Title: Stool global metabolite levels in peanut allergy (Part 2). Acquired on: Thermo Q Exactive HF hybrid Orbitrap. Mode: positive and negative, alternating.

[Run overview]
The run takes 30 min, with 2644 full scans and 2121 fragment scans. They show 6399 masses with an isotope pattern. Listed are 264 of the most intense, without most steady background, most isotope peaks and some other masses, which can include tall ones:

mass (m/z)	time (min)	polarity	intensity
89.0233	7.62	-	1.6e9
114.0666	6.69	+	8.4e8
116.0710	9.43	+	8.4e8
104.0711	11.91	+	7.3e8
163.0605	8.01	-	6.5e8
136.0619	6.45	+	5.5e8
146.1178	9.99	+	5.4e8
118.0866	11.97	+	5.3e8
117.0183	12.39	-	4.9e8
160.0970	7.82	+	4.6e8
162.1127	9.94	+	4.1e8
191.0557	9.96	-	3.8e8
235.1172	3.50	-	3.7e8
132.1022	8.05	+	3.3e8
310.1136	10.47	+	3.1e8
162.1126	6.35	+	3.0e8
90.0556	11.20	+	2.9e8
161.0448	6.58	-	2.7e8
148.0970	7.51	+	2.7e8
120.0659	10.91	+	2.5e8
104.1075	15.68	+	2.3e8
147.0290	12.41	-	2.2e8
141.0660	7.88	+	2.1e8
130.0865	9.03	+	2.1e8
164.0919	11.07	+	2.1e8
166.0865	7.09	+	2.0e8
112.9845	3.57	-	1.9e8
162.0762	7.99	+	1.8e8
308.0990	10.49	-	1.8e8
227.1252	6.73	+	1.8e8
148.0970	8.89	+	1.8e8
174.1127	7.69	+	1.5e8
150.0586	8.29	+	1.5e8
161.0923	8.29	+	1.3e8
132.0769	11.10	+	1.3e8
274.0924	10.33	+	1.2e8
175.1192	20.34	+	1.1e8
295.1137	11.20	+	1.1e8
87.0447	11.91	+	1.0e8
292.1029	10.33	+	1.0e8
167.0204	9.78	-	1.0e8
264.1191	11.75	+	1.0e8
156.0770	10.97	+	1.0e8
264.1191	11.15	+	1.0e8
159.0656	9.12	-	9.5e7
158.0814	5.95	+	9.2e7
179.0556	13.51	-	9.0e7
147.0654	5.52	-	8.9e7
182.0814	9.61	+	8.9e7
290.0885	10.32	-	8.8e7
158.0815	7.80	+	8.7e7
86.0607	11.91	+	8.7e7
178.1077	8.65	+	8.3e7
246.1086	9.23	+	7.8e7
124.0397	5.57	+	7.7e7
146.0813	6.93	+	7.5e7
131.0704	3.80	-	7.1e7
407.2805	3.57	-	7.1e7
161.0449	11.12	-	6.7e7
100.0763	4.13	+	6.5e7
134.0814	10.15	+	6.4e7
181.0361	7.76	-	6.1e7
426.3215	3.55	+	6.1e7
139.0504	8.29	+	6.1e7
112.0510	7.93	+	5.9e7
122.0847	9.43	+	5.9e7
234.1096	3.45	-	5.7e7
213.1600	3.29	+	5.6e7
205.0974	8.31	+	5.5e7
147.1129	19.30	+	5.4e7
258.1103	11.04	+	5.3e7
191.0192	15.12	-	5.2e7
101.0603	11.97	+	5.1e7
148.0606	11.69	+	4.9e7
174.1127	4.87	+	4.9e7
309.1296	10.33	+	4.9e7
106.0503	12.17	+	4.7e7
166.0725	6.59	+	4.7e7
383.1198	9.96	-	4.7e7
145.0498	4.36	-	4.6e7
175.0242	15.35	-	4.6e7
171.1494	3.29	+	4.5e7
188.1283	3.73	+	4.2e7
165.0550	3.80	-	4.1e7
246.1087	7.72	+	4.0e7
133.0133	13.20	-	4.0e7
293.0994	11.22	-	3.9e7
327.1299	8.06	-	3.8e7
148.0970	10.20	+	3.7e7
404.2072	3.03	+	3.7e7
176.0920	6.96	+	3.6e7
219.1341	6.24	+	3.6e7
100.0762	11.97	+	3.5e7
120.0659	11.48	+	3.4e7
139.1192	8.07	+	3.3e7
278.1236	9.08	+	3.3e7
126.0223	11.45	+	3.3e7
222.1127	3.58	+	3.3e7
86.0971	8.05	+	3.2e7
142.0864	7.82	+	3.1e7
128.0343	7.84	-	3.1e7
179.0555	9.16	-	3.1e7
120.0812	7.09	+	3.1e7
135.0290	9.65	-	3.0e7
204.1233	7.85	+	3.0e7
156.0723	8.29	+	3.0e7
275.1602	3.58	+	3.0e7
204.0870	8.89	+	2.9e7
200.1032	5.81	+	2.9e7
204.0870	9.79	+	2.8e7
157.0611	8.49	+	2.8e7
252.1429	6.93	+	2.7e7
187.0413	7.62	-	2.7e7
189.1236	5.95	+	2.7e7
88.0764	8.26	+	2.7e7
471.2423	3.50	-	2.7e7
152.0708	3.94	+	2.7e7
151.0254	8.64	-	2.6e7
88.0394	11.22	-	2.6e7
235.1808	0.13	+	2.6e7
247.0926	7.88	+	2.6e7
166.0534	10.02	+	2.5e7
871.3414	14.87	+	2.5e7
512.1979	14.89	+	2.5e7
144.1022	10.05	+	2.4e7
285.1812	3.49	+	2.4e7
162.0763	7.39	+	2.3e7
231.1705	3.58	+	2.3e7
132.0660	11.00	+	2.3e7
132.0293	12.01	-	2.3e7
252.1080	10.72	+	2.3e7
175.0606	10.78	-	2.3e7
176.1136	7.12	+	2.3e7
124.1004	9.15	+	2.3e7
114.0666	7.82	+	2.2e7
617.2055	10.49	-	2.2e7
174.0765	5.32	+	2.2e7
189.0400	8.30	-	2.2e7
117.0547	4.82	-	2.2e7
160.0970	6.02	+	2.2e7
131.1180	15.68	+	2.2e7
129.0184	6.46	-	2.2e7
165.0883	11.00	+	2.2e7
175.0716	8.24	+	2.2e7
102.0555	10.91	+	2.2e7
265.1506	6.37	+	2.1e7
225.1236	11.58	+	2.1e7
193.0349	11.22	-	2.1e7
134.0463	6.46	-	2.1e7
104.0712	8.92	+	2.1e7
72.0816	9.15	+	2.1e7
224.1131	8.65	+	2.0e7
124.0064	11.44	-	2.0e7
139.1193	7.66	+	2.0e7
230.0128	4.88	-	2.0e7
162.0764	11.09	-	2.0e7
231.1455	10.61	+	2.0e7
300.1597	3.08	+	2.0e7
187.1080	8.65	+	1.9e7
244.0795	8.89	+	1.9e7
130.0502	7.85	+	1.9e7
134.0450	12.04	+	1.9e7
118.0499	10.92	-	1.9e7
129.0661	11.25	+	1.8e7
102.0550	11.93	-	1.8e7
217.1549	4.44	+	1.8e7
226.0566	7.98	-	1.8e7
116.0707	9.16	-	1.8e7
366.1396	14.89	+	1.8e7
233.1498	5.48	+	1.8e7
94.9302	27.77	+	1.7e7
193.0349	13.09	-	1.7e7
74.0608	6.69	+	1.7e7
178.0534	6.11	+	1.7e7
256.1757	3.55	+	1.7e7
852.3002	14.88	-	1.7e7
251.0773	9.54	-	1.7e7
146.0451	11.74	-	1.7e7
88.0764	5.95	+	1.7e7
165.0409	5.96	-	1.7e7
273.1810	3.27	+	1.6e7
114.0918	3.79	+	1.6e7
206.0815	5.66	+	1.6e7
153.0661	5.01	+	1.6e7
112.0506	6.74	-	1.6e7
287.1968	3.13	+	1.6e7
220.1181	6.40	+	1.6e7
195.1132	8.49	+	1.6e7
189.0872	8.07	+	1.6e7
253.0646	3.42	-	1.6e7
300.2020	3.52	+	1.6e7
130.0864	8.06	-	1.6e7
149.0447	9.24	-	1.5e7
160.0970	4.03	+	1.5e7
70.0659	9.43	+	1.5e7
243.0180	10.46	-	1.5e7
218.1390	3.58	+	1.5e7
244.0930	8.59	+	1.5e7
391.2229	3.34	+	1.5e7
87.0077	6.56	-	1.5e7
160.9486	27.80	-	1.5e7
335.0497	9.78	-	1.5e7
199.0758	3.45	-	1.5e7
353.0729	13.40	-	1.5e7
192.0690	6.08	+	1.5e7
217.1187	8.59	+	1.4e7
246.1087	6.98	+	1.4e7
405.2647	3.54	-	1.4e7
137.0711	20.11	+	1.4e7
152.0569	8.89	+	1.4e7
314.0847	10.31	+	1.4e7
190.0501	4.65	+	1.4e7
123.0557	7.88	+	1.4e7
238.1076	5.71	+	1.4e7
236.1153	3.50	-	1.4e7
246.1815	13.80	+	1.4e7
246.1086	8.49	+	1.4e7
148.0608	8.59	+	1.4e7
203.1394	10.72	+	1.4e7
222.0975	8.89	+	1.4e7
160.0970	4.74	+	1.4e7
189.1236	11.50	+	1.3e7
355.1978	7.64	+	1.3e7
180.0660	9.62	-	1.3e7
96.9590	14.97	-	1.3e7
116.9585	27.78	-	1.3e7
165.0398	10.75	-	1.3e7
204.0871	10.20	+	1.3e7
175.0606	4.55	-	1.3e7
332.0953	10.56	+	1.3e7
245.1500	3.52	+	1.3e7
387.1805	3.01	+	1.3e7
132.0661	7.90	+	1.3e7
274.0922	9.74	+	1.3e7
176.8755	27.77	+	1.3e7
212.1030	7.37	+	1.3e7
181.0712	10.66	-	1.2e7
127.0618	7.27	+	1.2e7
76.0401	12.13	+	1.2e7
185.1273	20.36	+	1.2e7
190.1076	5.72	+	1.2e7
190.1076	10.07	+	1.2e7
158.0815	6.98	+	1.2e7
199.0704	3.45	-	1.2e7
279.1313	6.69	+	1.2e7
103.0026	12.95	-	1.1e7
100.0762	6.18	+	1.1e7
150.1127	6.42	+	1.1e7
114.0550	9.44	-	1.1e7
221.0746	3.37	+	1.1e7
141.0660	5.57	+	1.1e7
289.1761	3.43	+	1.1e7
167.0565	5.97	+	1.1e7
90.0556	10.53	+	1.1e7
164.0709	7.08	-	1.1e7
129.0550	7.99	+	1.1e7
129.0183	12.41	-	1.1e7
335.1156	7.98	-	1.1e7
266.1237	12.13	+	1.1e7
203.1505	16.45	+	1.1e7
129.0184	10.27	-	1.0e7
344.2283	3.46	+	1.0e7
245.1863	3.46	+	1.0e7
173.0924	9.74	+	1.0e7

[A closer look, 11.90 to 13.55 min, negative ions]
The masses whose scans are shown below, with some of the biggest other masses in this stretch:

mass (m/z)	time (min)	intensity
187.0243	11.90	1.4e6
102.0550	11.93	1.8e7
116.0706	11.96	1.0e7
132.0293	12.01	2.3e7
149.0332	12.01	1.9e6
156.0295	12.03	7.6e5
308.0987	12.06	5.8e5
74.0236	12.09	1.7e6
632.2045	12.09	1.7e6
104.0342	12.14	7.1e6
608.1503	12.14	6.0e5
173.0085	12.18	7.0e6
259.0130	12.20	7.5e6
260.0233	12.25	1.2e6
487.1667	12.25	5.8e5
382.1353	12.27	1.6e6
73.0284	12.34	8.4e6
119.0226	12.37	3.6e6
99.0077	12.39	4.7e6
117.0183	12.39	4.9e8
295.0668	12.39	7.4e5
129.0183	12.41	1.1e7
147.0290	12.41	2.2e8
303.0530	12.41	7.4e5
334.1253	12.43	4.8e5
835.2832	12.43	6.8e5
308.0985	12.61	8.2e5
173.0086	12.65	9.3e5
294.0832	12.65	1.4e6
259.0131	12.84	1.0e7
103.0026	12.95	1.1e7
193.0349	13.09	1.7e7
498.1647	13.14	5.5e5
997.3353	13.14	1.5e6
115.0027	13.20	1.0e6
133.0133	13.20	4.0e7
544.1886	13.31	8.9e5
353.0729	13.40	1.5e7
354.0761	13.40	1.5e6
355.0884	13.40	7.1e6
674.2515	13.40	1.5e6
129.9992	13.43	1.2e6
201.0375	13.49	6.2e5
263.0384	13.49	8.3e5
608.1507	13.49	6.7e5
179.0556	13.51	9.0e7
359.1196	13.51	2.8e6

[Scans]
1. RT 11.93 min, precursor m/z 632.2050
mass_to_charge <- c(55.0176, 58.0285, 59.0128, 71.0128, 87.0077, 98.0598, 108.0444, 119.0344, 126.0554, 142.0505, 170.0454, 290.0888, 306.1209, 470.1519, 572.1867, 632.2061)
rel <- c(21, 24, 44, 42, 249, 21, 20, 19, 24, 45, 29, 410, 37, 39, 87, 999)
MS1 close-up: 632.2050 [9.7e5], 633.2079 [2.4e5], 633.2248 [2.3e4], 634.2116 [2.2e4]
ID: The ion is C23H38NO19-. Class: Organooxygen compounds.
Assigned peaks: 119.0344: C4H7O4-; 126.0554: C6H8NO2-; 142.0505: C6H8NO3-; 170.0454: C7H8NO4-; 290.0888: C11H16NO8-; 306.1209: C12H20NO8-; 470.1519: C17H28NO14-; 572.1867: C21H34NO17- loss of C2H4O2; 632.2061: C23H38NO19- (precursor)

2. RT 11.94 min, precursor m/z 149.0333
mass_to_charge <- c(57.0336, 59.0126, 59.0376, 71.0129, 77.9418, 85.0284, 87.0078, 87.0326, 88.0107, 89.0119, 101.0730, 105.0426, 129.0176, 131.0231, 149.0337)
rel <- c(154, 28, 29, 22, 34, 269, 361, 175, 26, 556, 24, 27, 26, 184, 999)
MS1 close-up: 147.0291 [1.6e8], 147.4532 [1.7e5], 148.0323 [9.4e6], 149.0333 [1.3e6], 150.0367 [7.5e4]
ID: Mass differences fit H2O to 131.0231, C2H4O2 to 89.0119. Formula: undetermined. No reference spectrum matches.

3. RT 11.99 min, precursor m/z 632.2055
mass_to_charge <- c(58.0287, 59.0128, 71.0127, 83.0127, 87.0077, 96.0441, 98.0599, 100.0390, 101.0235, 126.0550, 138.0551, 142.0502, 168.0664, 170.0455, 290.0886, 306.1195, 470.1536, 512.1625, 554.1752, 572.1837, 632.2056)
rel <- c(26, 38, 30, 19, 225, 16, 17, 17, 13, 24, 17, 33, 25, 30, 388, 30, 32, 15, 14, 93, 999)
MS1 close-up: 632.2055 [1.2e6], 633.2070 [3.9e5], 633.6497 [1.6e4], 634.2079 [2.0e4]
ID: [M-H]-, C23H39NO19, C1(O)CC(OCC2OC(OC3C(CO)OC(O)C(O)C3O)C(O)C(O)C2O)(C(=O)O)OC(C(O)C(O)CO)C1NC(C)=O, Glycan 6'-Sialyllactose [level 2] Isomers are not excluded. Compound class: Organic oxygen compounds > Organooxygen compounds.
Assigned peaks: 142.0502: C6H8NO3-; 168.0664: C8H10NO3-; 170.0455: C7H8NO4-; 290.0886: C11H16NO8-; 306.1195: C12H20NO8-; 470.1536: C17H28NO14-; 512.1625: C19H30NO15-; 554.1752: C21H32NO16- loss of C2H6O3; 572.1837: C21H34NO17- loss of C2H4O2; 632.2056: C23H38NO19- (precursor)

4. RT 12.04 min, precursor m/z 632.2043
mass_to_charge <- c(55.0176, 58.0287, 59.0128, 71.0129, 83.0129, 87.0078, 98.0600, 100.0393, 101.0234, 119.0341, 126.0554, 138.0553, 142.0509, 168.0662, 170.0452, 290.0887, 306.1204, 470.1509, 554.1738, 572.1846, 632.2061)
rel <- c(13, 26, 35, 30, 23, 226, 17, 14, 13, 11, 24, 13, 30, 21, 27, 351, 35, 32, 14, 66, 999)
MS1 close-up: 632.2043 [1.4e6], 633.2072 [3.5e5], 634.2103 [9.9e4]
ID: The ion is C23H38NO19-. Class: Organooxygen compounds.
Assigned peaks: 126.0554: C6H8NO2-; 142.0509: C6H8NO3-; 168.0662: C8H10NO3-; 170.0452: C7H8NO4-; 290.0887: C11H16NO8-; 306.1204: C12H20NO8-; 470.1509: C17H28NO14-; 554.1738: C21H32NO16- loss of C2H6O3; 572.1846: C21H34NO17- loss of C2H4O2; 632.2061: C23H38NO19- (precursor)

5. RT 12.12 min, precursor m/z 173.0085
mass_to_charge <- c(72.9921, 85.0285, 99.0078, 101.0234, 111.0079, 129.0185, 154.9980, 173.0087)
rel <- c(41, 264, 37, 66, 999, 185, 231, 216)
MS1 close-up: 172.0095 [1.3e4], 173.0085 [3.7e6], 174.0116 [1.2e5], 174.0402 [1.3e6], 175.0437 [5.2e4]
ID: Ion formula probably C6H5O6-. The call may need more than this one scan.

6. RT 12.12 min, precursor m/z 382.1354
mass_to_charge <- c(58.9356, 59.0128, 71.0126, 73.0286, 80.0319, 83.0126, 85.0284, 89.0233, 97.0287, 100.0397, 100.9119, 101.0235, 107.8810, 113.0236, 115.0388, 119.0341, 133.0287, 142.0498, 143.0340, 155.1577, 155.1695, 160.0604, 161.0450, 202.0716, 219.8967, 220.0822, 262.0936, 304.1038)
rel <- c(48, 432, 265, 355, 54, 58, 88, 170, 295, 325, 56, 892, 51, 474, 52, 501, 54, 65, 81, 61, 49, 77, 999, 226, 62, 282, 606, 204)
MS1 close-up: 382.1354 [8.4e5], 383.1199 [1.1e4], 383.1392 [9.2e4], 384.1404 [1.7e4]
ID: Ion C14H24NO11-, likely [M-H]- of C14H25NO11; structure open.

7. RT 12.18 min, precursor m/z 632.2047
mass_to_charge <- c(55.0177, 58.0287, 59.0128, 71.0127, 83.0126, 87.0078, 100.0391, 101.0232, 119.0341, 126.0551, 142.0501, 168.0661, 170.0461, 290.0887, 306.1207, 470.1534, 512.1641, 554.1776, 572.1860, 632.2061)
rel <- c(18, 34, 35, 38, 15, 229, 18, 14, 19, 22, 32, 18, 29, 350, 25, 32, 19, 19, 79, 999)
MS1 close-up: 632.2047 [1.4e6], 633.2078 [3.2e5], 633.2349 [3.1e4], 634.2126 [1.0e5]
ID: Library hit: Glycan 6'-Sialyllactose; C23H39NO19; [M-H]-; CC(=O)NC1C(O)CC(OCC2OC(OC3C(CO)OC(O)C(O)C3O)C(O)C(O)C2O)(C(=O)O)OC1C(O)C(O)CO. Stereochemistry is not determined. Class: Organooxygen compounds.
Assigned peaks: 168.0661: C8H10NO3-; 170.0461: C7H8NO4-; 290.0887: C11H16NO8-; 306.1207: C12H20NO8-; 470.1534: C17H28NO14-; 512.1641: C19H30NO15-; 572.1860: C21H34NO17- loss of C2H4O2; 632.2061: C23H38NO19- (precursor)

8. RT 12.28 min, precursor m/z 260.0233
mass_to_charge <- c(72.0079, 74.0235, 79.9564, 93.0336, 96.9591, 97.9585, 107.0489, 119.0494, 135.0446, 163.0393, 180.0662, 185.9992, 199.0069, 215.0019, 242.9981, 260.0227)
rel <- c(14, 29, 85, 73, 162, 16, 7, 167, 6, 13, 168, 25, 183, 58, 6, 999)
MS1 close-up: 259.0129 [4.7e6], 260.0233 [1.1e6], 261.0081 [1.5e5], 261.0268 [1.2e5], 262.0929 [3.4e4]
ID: Mass differences fit CH3NO to 215.0019, SO3 to 180.0662. Formula: undetermined. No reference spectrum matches.

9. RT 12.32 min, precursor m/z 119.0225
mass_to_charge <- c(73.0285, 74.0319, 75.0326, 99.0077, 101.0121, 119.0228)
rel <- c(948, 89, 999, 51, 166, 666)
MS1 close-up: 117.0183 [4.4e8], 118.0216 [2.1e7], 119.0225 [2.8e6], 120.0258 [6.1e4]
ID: Mass differences fit H2O to 101.0121, CO2 to 75.0326. Formula: undetermined. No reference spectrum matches.

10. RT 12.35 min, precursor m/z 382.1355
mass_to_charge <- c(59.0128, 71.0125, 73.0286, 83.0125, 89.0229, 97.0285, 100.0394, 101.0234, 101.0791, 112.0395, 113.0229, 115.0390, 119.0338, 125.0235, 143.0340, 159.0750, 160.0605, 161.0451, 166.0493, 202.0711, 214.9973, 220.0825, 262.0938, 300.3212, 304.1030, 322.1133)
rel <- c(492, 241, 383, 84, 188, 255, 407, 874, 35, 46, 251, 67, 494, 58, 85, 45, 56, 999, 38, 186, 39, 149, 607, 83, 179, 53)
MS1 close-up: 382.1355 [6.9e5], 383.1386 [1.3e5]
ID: The ion is C14H24NO11-.

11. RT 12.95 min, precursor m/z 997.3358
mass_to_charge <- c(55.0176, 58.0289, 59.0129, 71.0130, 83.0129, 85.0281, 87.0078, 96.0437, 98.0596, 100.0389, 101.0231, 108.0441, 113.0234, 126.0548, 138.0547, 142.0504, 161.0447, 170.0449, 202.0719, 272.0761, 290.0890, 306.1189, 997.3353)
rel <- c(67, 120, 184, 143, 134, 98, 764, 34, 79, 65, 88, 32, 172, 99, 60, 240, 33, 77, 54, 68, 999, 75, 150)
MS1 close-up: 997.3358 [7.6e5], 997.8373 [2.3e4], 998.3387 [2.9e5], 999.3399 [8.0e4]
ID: Ion C37H61N2O29-, likely [M-H]- of C37H62N2O29; structure open.

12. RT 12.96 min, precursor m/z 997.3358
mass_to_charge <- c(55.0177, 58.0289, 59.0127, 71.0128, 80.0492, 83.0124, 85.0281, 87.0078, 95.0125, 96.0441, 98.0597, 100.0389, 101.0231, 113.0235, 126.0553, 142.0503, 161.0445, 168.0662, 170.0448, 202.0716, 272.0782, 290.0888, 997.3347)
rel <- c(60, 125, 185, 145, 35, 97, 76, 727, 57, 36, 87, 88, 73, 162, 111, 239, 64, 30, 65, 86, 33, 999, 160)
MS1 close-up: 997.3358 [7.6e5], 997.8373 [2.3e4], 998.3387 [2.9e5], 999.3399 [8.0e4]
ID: Ion C37H61N2O29-, likely [M-H]- of C37H62N2O29; structure open. Class: Organooxygen compounds.
Assigned peaks: 126.0553: C6H8NO2-; 142.0503: C6H8NO3-; 202.0716: C8H12NO5-; 290.0888: C11H16NO8-; 997.3347: C37H61N2O29- (precursor)
Possible structures for C37H62N2O29 [M-H]- (probability): 0.08 CC(=O)NC1C(O)CC(OCC2OC(OC3C(O)C(CO)OC(OC4C(O)C(CO)OC(OC(C(O)CO)C(O)C(O)C=O)C4O)C3NC(C)=O)C(O)C(O)C2O)(C(=O)O)OC1C(O)C(O)CO; 0.04 Glycan LSTc, CC(=O)NC1C(OC2C(O)C(CO)OC(OC3C(CO)OC(O)C(O)C3O)C2O)OC(CO)C(OC2OC(COC3(C(=O)O)CC(O)C(NC(C)=O)C(C(O)C(O)CO)O3)C(O)C(O)C2O)C1O; 0.88 not listed

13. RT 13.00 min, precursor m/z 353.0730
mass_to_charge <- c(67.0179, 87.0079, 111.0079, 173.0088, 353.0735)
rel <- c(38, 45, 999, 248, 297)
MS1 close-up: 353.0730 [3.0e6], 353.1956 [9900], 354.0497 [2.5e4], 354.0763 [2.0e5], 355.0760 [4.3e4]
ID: Mass differences fit C6H12O6 to 173.0088. Tentative formulas, best first: C13H13N4O8- 0.10. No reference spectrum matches.

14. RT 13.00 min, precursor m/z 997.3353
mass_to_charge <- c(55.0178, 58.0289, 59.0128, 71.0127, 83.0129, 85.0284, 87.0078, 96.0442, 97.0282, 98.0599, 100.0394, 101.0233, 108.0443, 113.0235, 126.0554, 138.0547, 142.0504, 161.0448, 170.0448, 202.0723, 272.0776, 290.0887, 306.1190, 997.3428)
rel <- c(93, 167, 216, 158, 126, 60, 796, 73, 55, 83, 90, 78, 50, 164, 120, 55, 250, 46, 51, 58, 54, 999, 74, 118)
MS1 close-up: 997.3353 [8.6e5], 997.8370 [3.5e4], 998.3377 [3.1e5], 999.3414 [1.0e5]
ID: Ion C37H61N2O29-, likely [M-H]- of C37H62N2O29; structure open.

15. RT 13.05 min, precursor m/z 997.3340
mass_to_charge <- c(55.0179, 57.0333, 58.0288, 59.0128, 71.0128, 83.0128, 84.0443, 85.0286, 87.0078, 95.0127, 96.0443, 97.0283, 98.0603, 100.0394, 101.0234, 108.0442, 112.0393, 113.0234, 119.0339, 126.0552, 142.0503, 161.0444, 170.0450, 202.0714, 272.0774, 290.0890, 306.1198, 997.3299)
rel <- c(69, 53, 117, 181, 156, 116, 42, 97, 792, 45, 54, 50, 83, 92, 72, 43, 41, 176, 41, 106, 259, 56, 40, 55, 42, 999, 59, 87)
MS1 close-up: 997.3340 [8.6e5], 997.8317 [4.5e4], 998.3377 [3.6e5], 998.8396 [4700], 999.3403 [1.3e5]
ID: Ion C37H61N2O29-, likely [M-H]- of C37H62N2O29; structure open.

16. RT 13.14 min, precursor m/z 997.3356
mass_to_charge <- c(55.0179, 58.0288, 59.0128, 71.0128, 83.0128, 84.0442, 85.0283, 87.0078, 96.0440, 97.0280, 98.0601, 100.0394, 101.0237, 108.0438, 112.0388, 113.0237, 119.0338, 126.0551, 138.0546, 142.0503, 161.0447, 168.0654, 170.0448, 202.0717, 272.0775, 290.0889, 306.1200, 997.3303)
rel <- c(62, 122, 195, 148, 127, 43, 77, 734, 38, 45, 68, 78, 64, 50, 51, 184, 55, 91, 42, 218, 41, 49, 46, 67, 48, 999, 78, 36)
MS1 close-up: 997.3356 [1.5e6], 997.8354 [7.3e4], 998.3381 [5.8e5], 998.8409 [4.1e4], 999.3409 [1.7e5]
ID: Ion C37H61N2O29-, likely [M-H]- of C37H62N2O29; structure open. Class: Organooxygen compounds.
Assigned peaks: 101.0237: C4H5O3-; 113.0237: C5H5O3-; 142.0503: C6H8NO3-; 202.0717: C8H12NO5-; 272.0775: C11H14NO7-; 290.0889: C11H16NO8-; 306.1200: C12H20NO8-; 997.3303: C37H61N2O29- (precursor)
Possible structures for C37H62N2O29 [M-H]- (probability): 0.08 CC(=O)NC1C(O)CC(OCC2OC(OC3C(O)C(CO)OC(OC4C(O)C(CO)OC(OC(C(O)CO)C(O)C(O)C=O)C4O)C3NC(C)=O)C(O)C(O)C2O)(C(=O)O)OC1C(O)C(O)CO; 0.04 Glycan LSTc, CC(=O)NC1C(OC2C(O)C(CO)OC(OC3C(CO)OC(O)C(O)C3O)C2O)OC(CO)C(OC2OC(COC3(C(=O)O)CC(O)C(NC(C)=O)C(C(O)C(O)CO)O3)C(O)C(O)C2O)C1O; 0.88 not listed

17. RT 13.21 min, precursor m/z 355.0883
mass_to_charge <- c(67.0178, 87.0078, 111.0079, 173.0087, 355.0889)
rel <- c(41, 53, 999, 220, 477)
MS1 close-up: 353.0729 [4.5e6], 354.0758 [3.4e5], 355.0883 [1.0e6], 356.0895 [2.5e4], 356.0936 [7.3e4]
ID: Tentative formulas, best first: C13H15N4O8- 0.09. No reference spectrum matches.

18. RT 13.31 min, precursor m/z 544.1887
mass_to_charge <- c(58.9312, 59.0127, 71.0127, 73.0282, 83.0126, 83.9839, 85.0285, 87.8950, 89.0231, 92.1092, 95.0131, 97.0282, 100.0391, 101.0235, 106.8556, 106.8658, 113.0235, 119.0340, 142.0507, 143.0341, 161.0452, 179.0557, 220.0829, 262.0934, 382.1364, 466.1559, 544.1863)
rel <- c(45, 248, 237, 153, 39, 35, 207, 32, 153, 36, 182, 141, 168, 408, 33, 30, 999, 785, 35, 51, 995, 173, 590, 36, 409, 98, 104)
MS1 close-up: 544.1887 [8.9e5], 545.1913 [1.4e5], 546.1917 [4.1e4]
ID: The ion is C20H34NO16-.

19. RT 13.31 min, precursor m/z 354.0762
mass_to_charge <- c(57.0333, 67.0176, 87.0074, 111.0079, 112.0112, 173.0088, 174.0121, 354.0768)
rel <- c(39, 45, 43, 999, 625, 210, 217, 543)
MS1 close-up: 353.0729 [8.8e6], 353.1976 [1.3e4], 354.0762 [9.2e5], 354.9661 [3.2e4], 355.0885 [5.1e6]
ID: Ion formula probably C12H17O12-. The selected precursor is its M+1 isotope peak.

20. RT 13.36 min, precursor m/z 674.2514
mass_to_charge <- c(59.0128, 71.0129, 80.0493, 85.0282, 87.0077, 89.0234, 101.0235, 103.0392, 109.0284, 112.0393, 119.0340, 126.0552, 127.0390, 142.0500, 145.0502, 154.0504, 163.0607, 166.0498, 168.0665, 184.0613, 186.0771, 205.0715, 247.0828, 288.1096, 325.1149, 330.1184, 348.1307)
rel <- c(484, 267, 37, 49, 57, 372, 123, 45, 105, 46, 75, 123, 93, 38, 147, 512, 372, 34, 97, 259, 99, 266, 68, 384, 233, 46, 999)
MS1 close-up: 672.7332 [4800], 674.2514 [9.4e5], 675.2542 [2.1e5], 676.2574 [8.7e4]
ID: The ion is C26H44NO19-.
Assigned peaks: 103.0392: C4H7O3-; 145.0502: C6H9O4-; 154.0504: C7H8NO3-; 163.0607: C6H11O5-; 168.0665: C8H10NO3-; 184.0613: C8H10NO4-; 186.0771: C8H12NO4-; 205.0715: C8H13O6-; 247.0828: C10H15O7-; 288.1096: C12H18NO7-; 325.1149: C12H21O10-; 330.1184: C14H20NO8-; 348.1307: C14H22NO9-

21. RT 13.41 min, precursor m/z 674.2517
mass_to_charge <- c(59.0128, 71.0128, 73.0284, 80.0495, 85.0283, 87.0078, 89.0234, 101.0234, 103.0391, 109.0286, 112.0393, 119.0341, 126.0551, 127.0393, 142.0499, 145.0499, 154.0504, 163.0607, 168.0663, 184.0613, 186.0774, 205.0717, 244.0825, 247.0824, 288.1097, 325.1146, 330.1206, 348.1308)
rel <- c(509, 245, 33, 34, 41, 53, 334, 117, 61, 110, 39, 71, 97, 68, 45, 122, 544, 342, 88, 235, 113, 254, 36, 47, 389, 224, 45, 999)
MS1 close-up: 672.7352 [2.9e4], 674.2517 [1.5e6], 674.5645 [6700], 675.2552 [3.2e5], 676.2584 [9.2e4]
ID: The ion is C26H44NO19-.
Assigned peaks: 127.0393: C6H7O3-; 145.0499: C6H9O4-; 154.0504: C7H8NO3-; 163.0607: C6H11O5-; 168.0663: C8H10NO3-; 184.0613: C8H10NO4-; 186.0774: C8H12NO4-; 205.0717: C8H13O6-; 247.0824: C10H15O7-; 288.1097: C12H18NO7-; 325.1146: C12H21O10-; 330.1206: C14H20NO8-; 348.1308: C14H22NO9-

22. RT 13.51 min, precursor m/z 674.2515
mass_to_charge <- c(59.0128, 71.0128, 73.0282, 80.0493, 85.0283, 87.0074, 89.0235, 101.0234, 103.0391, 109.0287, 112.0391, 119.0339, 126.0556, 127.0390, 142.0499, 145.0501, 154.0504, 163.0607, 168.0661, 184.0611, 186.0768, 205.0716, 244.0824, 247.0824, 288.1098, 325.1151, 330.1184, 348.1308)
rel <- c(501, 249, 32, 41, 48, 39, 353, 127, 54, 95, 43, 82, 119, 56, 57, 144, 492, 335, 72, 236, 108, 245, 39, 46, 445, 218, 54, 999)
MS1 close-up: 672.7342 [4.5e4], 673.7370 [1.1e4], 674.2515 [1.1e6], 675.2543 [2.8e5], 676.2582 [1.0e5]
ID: The ion is C26H44NO19-.
Assigned peaks: 126.0556: C6H8NO2-; 145.0501: C6H9O4-; 154.0504: C7H8NO3-; 163.0607: C6H11O5-; 168.0661: C8H10NO3-; 184.0611: C8H10NO4-; 186.0768: C8H12NO4-; 205.0716: C8H13O6-; 247.0824: C10H15O7-; 288.1098: C12H18NO7-; 325.1151: C12H21O10-; 330.1184: C14H20NO8-; 348.1308: C14H22NO9-

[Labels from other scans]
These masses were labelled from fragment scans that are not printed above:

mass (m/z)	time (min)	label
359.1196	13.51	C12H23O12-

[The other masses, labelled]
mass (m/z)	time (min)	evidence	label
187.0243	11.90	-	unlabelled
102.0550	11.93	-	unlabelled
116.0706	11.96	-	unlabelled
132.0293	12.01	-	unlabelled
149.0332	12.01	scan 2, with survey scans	probably an isotope peak of 147.0290
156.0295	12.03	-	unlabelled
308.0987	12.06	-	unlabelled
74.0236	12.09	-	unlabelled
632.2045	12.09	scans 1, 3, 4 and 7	putatively Glycan 6'-Sialyllactose or an isomer, C23H39NO19 [M-H]-
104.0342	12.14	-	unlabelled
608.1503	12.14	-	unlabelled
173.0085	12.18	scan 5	tentatively C6H5O6-
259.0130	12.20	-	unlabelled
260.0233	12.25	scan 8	unlabelled
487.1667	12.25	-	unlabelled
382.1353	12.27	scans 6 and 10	probably C14H25NO11 [M-H]-
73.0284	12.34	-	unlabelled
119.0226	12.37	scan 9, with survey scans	probably an isotope peak of 117.0183
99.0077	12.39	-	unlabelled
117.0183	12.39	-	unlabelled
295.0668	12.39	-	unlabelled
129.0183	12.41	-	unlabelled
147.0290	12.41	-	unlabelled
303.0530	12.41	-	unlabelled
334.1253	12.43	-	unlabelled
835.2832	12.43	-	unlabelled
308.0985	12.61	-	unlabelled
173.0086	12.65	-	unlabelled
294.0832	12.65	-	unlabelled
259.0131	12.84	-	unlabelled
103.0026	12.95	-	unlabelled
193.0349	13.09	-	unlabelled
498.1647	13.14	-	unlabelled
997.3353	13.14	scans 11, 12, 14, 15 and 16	probably C37H62N2O29 [M-H]-
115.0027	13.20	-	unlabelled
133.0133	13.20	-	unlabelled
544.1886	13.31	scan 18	probably C20H34NO16-
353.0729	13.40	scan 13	unlabelled
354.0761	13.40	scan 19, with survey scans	probably an isotope peak of 353.0729
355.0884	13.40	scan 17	unlabelled
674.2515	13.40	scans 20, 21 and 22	C26H44NO19-
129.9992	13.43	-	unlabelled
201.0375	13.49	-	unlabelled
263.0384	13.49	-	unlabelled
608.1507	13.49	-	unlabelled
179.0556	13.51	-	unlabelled